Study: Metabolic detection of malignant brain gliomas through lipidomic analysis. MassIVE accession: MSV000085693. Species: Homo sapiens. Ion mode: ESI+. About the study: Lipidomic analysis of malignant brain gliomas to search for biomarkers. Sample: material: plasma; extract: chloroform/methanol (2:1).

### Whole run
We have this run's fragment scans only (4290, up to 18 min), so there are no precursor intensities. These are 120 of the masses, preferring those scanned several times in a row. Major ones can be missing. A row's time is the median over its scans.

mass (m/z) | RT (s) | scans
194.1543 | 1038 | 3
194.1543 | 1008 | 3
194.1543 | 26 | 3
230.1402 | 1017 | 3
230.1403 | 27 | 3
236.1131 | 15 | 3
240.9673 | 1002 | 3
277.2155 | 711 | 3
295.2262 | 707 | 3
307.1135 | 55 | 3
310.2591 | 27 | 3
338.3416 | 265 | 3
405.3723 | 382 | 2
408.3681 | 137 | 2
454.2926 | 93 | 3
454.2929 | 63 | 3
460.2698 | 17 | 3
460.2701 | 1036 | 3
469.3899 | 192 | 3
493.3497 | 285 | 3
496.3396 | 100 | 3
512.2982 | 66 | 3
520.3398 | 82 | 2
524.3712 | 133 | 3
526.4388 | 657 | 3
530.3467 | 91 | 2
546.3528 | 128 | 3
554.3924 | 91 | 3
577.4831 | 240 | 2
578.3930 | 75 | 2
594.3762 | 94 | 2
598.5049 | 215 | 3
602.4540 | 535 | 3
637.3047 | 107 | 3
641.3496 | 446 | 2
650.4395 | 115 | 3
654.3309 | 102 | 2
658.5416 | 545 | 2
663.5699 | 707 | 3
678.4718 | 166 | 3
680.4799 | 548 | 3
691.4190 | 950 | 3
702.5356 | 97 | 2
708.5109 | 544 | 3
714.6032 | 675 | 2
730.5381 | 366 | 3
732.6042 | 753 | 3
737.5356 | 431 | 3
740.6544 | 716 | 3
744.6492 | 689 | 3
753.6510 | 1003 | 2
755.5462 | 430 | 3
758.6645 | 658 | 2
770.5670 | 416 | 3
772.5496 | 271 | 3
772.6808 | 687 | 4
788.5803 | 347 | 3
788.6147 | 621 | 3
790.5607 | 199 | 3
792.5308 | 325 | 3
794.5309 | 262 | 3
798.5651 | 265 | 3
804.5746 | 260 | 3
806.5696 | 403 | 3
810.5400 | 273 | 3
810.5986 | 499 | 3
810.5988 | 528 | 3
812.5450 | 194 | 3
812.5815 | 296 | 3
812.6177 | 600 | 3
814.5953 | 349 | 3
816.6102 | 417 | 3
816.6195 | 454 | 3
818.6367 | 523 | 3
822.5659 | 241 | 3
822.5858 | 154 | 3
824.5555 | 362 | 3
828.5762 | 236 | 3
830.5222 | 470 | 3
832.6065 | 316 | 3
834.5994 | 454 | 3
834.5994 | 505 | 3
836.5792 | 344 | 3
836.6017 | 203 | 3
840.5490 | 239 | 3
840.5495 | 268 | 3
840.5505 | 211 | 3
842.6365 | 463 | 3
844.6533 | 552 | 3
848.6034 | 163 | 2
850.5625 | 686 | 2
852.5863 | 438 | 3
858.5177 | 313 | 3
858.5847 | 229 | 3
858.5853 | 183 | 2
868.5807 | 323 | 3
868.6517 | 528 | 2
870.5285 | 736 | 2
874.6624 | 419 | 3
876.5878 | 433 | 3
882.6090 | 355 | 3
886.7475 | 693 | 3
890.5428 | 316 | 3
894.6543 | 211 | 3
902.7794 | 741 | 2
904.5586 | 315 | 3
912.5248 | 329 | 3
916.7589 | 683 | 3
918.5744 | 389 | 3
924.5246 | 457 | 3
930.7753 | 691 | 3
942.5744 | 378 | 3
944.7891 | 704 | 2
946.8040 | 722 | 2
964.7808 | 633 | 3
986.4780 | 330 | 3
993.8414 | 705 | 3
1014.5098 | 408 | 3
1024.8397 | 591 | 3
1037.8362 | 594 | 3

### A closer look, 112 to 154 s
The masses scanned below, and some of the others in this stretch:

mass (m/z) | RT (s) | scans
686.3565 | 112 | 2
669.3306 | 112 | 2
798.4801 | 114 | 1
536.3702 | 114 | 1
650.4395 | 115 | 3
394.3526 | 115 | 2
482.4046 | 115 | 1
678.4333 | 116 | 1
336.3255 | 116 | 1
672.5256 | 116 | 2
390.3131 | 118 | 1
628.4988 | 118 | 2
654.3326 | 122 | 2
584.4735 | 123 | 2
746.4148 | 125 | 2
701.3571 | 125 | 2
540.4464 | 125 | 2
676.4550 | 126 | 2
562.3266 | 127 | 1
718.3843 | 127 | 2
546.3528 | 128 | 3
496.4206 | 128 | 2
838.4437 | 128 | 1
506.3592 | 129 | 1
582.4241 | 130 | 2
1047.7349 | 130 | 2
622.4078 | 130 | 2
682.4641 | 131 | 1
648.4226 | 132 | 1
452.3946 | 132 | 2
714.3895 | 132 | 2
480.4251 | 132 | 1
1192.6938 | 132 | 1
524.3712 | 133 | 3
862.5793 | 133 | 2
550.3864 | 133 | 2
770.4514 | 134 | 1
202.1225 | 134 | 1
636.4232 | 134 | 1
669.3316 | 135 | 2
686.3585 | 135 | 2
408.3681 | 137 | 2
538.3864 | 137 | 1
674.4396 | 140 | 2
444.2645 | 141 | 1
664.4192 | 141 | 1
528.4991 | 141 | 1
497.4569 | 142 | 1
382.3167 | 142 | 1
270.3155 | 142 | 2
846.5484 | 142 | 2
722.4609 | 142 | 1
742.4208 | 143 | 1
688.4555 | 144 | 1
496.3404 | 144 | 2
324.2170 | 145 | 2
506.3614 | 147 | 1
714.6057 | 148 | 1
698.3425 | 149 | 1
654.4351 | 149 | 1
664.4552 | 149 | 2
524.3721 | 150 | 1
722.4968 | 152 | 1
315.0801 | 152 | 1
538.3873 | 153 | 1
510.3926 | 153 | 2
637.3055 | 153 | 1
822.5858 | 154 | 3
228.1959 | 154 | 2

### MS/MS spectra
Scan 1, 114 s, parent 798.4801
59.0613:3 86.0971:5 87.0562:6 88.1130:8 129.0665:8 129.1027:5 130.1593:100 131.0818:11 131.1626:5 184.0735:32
By mass alone: 131.0818 C5H11N2O2+, 130.1593 C8H20N+, 88.1130 C5H14N+, 87.0562 C3H7N2O+.

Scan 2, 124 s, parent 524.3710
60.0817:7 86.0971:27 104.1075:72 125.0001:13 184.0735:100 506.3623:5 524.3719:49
lysophosphatidylcholine; LPC 18:0; C26H54NO7P; [M+H]+.
Assigned peaks: 60.0817: C3H10N+ | 86.0971: C5H12N+ | 104.1075: C5H14NO+ | 125.0001: C2H6O4P+ | 506.3623: C26H53NO6P+ (H2O lost) | 524.3719: precursor

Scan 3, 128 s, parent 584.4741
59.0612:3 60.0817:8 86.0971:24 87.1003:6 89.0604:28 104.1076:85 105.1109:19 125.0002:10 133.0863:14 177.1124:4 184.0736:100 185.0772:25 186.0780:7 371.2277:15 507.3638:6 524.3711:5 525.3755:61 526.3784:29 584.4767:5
By mass alone: 104.1076 C5H14NO+, 89.0604 C4H9O2+, 86.0971 C5H12N+, 60.0817 C3H10N+. Possible markers: 104.1076 (choline), 89.0604 (polyethylene glycol unit).

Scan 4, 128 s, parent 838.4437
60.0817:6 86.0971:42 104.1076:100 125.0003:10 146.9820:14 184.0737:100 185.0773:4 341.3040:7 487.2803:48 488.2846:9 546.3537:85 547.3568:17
By mass alone: 104.1076 C5H14NO+, 86.0971 C5H12N+, 60.0817 C3H10N+. Possible markers: 104.1076 (choline).

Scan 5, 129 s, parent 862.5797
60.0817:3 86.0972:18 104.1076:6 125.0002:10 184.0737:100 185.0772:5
By mass alone: 104.1076 C5H14NO+, 86.0972 C5H12N+.

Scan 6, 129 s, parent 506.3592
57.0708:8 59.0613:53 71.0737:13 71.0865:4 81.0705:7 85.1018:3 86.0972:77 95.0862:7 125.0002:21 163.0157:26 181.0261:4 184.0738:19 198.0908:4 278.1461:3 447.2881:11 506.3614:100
Appears at about the same time as scan 2, and the two masses fit one molecule, C26H54NO7P, as [M+H]+ there and [M+H-H2O]+ here. A weak lead: LPC 18:0, C26H54NO7P, [M+H-H2O]+. This ion alone may not settle the call. (p = 0.51).
Assigned peaks: 57.0708: C4H9+ | 71.0865: C5H11+ | 81.0705: C6H9+ | 86.0972: C5H12N+ | 95.0862: C7H11+ | 125.0002: C2H6O4P+ | 163.0157: C5H8O4P+ | 181.0261: C5H10O5P+ | 447.2881: C23H44O6P+ (C3H9N lost) | 506.3614: precursor

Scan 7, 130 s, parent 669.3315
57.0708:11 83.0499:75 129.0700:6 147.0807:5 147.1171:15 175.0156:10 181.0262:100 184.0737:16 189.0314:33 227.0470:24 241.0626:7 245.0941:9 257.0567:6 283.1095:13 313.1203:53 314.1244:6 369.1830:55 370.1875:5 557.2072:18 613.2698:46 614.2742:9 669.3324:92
Likely formula C34H54O9P2 ([M+H]+, ion C34H55O9P2+). (p = 0.85).
Chance of each structure for C34H54O9P2 [M+H]+: COP(=O)(OCC1(CO)COP(=O)(Oc2ccc(C(C)(C)C)cc2C(C)(C)C)OC1)Oc1ccc(C(C)(C)C)cc1C(C)(C)C (in silico) (19%) | something else (81%)
Assigned peaks: 57.0708: C4H9+ | 83.0499: C5H7O+ | 129.0700: C10H9+ | 147.0807: C10H11O+ | 147.1171: C11H15+ | 175.0156: C6H8O4P+ | 181.0262: C5H10O5P+ | 189.0314: C7H10O4P+ | 227.0470: C10H12O4P+ | 241.0626: C11H14O4P+ | 245.0941: C11H18O4P+ | 257.0567: C11H14O5P+ | 283.1095: C14H20O4P+ | 313.1203: C15H22O5P+ | 369.1830: C19H30O5P+ | 557.2072: C26H39O9P2+ (C8H16 lost) | 613.2698: C30H47O9P2+ (C4H8 lost) | 669.3324: precursor

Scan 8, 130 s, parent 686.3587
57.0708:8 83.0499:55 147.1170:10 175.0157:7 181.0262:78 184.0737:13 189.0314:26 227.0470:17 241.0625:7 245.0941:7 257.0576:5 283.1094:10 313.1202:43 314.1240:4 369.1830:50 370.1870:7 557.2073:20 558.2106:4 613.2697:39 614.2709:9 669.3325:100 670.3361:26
Elutes with scan 7, and the two masses fit one molecule, C34H54O9P2, as [M+H]+ there and [M+NH4]+ here. So this ion is probably C34H58NO9P2+.
Assigned peaks: 57.0708: C4H9+ | 83.0499: C5H7O+ | 147.1170: C11H15+ | 175.0157: C6H8O4P+ | 181.0262: C5H10O5P+ | 189.0314: C7H10O4P+ | 227.0470: C10H12O4P+ | 241.0625: C11H14O4P+ | 245.0941: C11H18O4P+ | 257.0576: C11H14O5P+ | 283.1094: C14H20O4P+ | 313.1202: C15H22O5P+ | 369.1830: C19H30O5P+ | 557.2073: C26H39O9P2+ (C8H19N lost) | 613.2697: C30H47O9P2+ (C4H11N lost) | 669.3325: C34H55O9P2+ (NH3 lost)

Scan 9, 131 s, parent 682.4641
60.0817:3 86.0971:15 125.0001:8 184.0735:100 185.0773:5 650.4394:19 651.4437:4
Neutral losses: CH4O to 650.4394. By mass alone: 86.0971 C5H12N+.

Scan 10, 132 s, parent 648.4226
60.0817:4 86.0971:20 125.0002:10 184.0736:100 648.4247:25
Best ion formula, uncertain: C33H63NO9P+.
Assigned peaks: 86.0971: C5H12N+ | 125.0002: C2H6O4P+ | 648.4247: precursor

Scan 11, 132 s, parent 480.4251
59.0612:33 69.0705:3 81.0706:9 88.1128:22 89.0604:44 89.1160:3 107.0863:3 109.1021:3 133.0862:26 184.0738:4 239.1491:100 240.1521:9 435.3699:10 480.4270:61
Best ion formula, uncertain: C26H58NO6+. (p = 0.80).
Assigned peaks: 81.0706: C6H9+ | 239.1491: C10H23O6+ | 435.3699: C24H51O6+ (C2H7N lost) | 480.4270: precursor

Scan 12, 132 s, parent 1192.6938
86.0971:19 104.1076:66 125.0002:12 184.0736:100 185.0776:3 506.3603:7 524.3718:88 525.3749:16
By mass alone: 104.1076 C5H14NO+, 86.0971 C5H12N+. Possible markers: 104.1076 (choline).

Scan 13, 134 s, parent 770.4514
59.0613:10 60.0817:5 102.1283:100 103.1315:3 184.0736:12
By mass alone: 102.1283 C6H16N+, 60.0817 C3H10N+, 59.0613 C2H7N2+.

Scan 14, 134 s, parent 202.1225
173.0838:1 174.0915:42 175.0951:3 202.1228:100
Tentatively 6-ethoxy-2,4-dimethylquinoline, CCOc1ccc2nc(C)cc(C)c2c1 (C13H15NO, [M+H]+). (p = 0.67). Likely class: Quinolines and derivatives.
Chance of each structure for C13H15NO [M+H]+: 6-ethoxy-2,4-dimethylquinoline, CCOc1ccc2nc(C)cc(C)c2c1 (67%) | something else (33%)
Assigned peaks: 174.0915: C11H12NO+ (C2H4 lost) | 202.1228: precursor

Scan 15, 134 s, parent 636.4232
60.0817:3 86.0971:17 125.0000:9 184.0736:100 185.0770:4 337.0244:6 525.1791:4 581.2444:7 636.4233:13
Likely formula C32H62NO9P ([M+H]+, ion C32H63NO9P+). (p = 0.82).
Assigned peaks: 86.0971: C5H12N+ | 125.0000: C2H6O4P+ | 636.4233: precursor

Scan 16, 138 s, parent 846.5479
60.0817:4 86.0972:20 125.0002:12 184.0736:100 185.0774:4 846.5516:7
A weak lead: PC 36:4;O4, C44H80NO12P, [M+H]+. (p = 0.51).
Assigned peaks: 86.0972: C5H12N+ | 125.0002: C2H6O4P+ | 846.5516: precursor

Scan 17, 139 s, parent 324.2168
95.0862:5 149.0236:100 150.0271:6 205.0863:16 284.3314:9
[M+NH4]+ of C18H26O4; a weak lead is 2-O-(3-methylbutyl) 1-O-pentyl benzene-1,2-dicarboxylate, CCCCCOC(=O)c1ccccc1C(=O)OCCC(C)C or something close to it. (p = 0.50).
Assigned peaks: 95.0862: C7H11+ | 149.0236: C8H5O3+

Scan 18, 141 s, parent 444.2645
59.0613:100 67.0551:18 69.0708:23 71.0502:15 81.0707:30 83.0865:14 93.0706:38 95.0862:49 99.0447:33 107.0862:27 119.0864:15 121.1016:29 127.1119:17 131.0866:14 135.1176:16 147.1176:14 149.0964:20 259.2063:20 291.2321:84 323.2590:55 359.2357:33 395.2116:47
By mass alone: 147.1176 C11H15+, 135.1176 C10H15+, 131.0866 C10H11+, 121.1016 C9H13+, 119.0864 C9H11+, 107.0862 C8H11+, 95.0862 C7H11+, 93.0706 C7H9+, 83.0865 C6H11+, 81.0707 C6H9+, 71.0502 C4H7O+, 69.0708 C5H9+, 67.0551 C5H7+, 59.0613 C2H7N2+.

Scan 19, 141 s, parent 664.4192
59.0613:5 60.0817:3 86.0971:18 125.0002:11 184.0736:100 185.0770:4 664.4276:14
Best ion formula, uncertain: C33H63NO10P+.
Assigned peaks: 86.0971: C5H12N+ | 125.0002: C2H6O4P+ | 664.4276: precursor

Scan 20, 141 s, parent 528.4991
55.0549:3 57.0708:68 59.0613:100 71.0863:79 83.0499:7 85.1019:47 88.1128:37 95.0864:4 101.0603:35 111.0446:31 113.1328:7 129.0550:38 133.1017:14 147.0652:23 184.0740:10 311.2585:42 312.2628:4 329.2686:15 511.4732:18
Ion formula C32H66NO4+; adduct and structure open. (p = 0.95). Likely class: Fatty Acyls.
Assigned peaks: 57.0708: C4H9+ | 71.0863: C5H11+ | 83.0499: C5H7O+ | 85.1019: C6H13+ | 101.0603: C5H9O2+ | 111.0446: C6H7O2+ | 113.1328: C8H17+ | 129.0550: C6H9O3+ | 133.1017: C10H13+ | 147.0652: C6H11O4+ | 329.2686: C19H37O4+ (C13H29N lost) | 511.4732: C32H63O4+ (NH3 lost)

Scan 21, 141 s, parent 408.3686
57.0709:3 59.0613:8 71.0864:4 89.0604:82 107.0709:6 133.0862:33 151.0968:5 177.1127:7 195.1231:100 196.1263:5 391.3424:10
[M+NH4]+ of C22H46O5; a weak lead is 2-[2-[2-(2-tetradecoxyethoxy)ethoxy]ethoxy]ethanol, CCCCCCCCCCCCCCOCCOCCOCCOCCO or something close to it. (p = 0.63). Likely class: Organooxygen compounds.
Assigned peaks: 107.0709: C4H11O3+ | 151.0968: C6H15O4+ | 195.1231: C8H19O5+ | 391.3424: C22H47O5+ (NH3 lost)

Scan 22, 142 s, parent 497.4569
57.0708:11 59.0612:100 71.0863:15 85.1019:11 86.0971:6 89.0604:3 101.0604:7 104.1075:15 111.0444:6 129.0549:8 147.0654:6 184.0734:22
Ion formula C31H61O4+; adduct and structure open. Much of the strong signal is not assigned to this ion.

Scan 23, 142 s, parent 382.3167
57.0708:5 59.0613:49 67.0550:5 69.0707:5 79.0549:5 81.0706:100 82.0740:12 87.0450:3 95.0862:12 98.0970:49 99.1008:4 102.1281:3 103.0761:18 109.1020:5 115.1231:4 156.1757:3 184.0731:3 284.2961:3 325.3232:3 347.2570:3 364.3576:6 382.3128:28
By mass alone: 109.1020 C8H13+, 98.0970 C6H12N+, 95.0862 C7H11+, 81.0706 C6H9+, 59.0613 C2H7N2+, 57.0708 C4H9+. Formula candidates: C20H40N5O2+ 0.09.

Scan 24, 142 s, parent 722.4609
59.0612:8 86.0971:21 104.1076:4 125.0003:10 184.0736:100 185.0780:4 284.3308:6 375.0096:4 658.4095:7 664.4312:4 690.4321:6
[M+H]+ of PC 28:2;O3, C36H68NO11P. (p = 0.95).
Assigned peaks: 86.0971: C5H12N+ | 125.0003: C2H6O4P+ | 284.3308: C19H42N+ | 658.4095: C34H61NO9P+ | 690.4321: C35H65NO10P+ (CH4O lost)

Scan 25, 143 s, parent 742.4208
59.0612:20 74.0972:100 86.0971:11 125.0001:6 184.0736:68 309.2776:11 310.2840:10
By mass alone: 86.0971 C5H12N+, 74.0972 C4H12N+, 59.0612 C2H7N2+.

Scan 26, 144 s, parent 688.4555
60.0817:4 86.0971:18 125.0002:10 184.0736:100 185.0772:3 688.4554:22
Best ion formula, uncertain: C36H67NO9P+. (p = 0.88).
Assigned peaks: 60.0817: C3H10N+ | 86.0971: C5H12N+ | 125.0002: C2H6O4P+ | 688.4554: precursor

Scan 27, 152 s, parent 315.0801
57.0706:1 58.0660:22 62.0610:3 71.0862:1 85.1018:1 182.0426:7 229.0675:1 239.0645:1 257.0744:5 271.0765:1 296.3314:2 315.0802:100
C10H16N2O8, seen as [M+Na]+; assigned to EDTA, O=C(O)CN(CCN(CC(=O)O)CC(=O)O)CC(=O)O. (p = 1.00).
Chance of each structure for C10H16N2O8 [M+Na]+: EDTA, O=C(O)CN(CCN(CC(=O)O)CC(=O)O)CC(=O)O (100%) | something else (0%)
Assigned peaks: 57.0706: C4H9+ | 58.0660: C3H8N+ | 62.0610: C2H8NO+ | 71.0862: C5H11+ | 182.0426: C6H9NNaO4+ (C4H7NO4 lost) | 229.0675: C5H13N2O8+ (C5H3Na lost) | 239.0645: C8H12N2NaO5+ (C2H4O3 lost) | 257.0744: C8H14N2NaO6+ (C2H2O2 lost) | 315.0802: precursor

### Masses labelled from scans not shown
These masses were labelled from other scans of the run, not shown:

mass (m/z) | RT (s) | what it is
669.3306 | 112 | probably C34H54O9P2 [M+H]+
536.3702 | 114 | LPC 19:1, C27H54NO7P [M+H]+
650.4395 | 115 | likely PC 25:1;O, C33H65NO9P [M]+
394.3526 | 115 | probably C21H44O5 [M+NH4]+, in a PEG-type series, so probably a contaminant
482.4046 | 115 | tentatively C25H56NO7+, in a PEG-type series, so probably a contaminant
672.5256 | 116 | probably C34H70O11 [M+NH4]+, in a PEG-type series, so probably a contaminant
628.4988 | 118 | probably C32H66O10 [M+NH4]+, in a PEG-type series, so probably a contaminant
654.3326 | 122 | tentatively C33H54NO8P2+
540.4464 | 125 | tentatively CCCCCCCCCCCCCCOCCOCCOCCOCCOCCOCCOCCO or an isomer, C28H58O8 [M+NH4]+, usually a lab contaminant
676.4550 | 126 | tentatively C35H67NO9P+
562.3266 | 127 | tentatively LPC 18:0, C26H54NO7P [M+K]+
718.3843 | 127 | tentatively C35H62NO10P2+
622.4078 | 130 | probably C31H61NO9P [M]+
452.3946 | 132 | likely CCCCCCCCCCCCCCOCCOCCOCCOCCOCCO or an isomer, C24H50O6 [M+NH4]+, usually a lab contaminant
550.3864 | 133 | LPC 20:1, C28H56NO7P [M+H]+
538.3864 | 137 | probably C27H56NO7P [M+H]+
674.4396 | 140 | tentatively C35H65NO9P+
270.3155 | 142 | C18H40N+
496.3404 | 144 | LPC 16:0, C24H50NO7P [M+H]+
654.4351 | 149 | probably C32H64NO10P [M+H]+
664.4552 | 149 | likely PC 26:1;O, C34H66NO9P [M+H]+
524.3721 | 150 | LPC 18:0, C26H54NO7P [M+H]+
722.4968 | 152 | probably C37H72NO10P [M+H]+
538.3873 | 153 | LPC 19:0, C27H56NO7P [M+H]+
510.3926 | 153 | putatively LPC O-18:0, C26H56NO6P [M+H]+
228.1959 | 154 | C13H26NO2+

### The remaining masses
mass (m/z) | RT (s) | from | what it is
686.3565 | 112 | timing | probably [M+NH4]+ of the molecule that gives 669.3306 (C34H54O9P2)
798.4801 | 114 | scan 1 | unassigned
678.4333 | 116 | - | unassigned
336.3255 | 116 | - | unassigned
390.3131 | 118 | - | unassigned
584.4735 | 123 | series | probably a PEG-type polymer or detergent, in a series 44.026 Da apart in neutral mass
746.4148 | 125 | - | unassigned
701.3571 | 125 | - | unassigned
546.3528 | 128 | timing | probably [M+Na]+ of the molecule that gives 562.3266 (tentatively LPC 18:0)
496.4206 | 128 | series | probably a PEG-type polymer or detergent, in a series 44.026 Da apart in neutral mass
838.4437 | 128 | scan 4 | unassigned
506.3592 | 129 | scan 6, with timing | probably [M+H-H2O]+ of the molecule that gives 524.3712 (LPC 18:0)
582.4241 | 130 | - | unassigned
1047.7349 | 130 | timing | probably [2M+H]+ of the molecule that gives 524.3712 (LPC 18:0)
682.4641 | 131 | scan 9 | unassigned
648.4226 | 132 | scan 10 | tentatively C33H63NO9P+
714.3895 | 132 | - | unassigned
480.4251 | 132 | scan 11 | tentatively C26H58NO6+
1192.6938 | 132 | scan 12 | unassigned
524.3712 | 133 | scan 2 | LPC 18:0, C26H54NO7P [M+H]+
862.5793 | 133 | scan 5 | unassigned
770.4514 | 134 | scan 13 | unassigned
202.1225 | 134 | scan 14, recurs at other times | tentatively 6-ethoxy-2,4-dimethylquinoline, C13H15NO [M+H]+ (perhaps background, or a peak's tail)
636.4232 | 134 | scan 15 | probably C32H62NO9P [M+H]+
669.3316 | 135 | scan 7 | probably C34H54O9P2 [M+H]+
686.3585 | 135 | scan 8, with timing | probably [M+NH4]+ of the molecule that gives 669.3316 (C34H54O9P2)
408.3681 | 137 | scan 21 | tentatively 2-[2-[2-(2-tetradecoxyethoxy)ethoxy]ethoxy]ethanol or an isomer, C22H46O5 [M+NH4]+, usually a lab contaminant
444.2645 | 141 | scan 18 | unassigned
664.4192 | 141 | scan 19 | tentatively C33H63NO10P+
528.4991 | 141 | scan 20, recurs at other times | C32H66NO4+ (perhaps background, or a peak's tail)
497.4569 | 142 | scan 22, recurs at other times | probably C31H61O4+ (the spectrum may be mixed) (perhaps background, or a peak's tail)
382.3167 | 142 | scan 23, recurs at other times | unassigned (perhaps background, or a peak's tail)
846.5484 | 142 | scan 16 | tentatively PC 36:4;O4, C44H80NO12P [M+H]+
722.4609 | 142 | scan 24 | PC 28:2;O3, C36H68NO11P [M+H]+
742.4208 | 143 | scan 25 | unassigned
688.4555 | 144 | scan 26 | tentatively C36H67NO9P+
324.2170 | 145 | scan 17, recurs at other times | tentatively 2-O-(3-methylbutyl) 1-O-pentyl benzene-1,2-dicarboxylate or an isomer, C18H26O4 [M+NH4]+, usually a lab contaminant (perhaps background, or a peak's tail)
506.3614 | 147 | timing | probably [M+H-H2O]+ of the molecule that gives 524.3721 (LPC 18:0)
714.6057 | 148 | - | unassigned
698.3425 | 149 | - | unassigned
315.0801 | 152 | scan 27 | EDTA, C10H16N2O8 [M+Na]+, usually a lab contaminant
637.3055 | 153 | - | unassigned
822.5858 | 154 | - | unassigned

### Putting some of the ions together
- At 112 s, 2 masses probably come from one molecule, C34H54O9P2: 669.3306 [M+H]+ and 686.3565 [M+NH4]+.
- At 127 s, 2 masses probably come from one molecule, tentatively LPC 18:0 (C26H54NO7P): 562.3266 [M+K]+ and 546.3528 [M+Na]+.
- At 133 s, 3 masses probably come from one molecule, LPC 18:0 (C26H54NO7P): 524.3712 [M+H]+, 506.3592 [M+H-H2O]+ and 1047.7349 [2M+H]+.
- At 135 s, 2 masses probably come from one molecule, C34H54O9P2: 669.3316 [M+H]+ and 686.3585 [M+NH4]+.
- At 150 s, 2 masses probably come from one molecule, LPC 18:0 (C26H54NO7P): 524.3721 [M+H]+ and 506.3614 [M+H-H2O]+.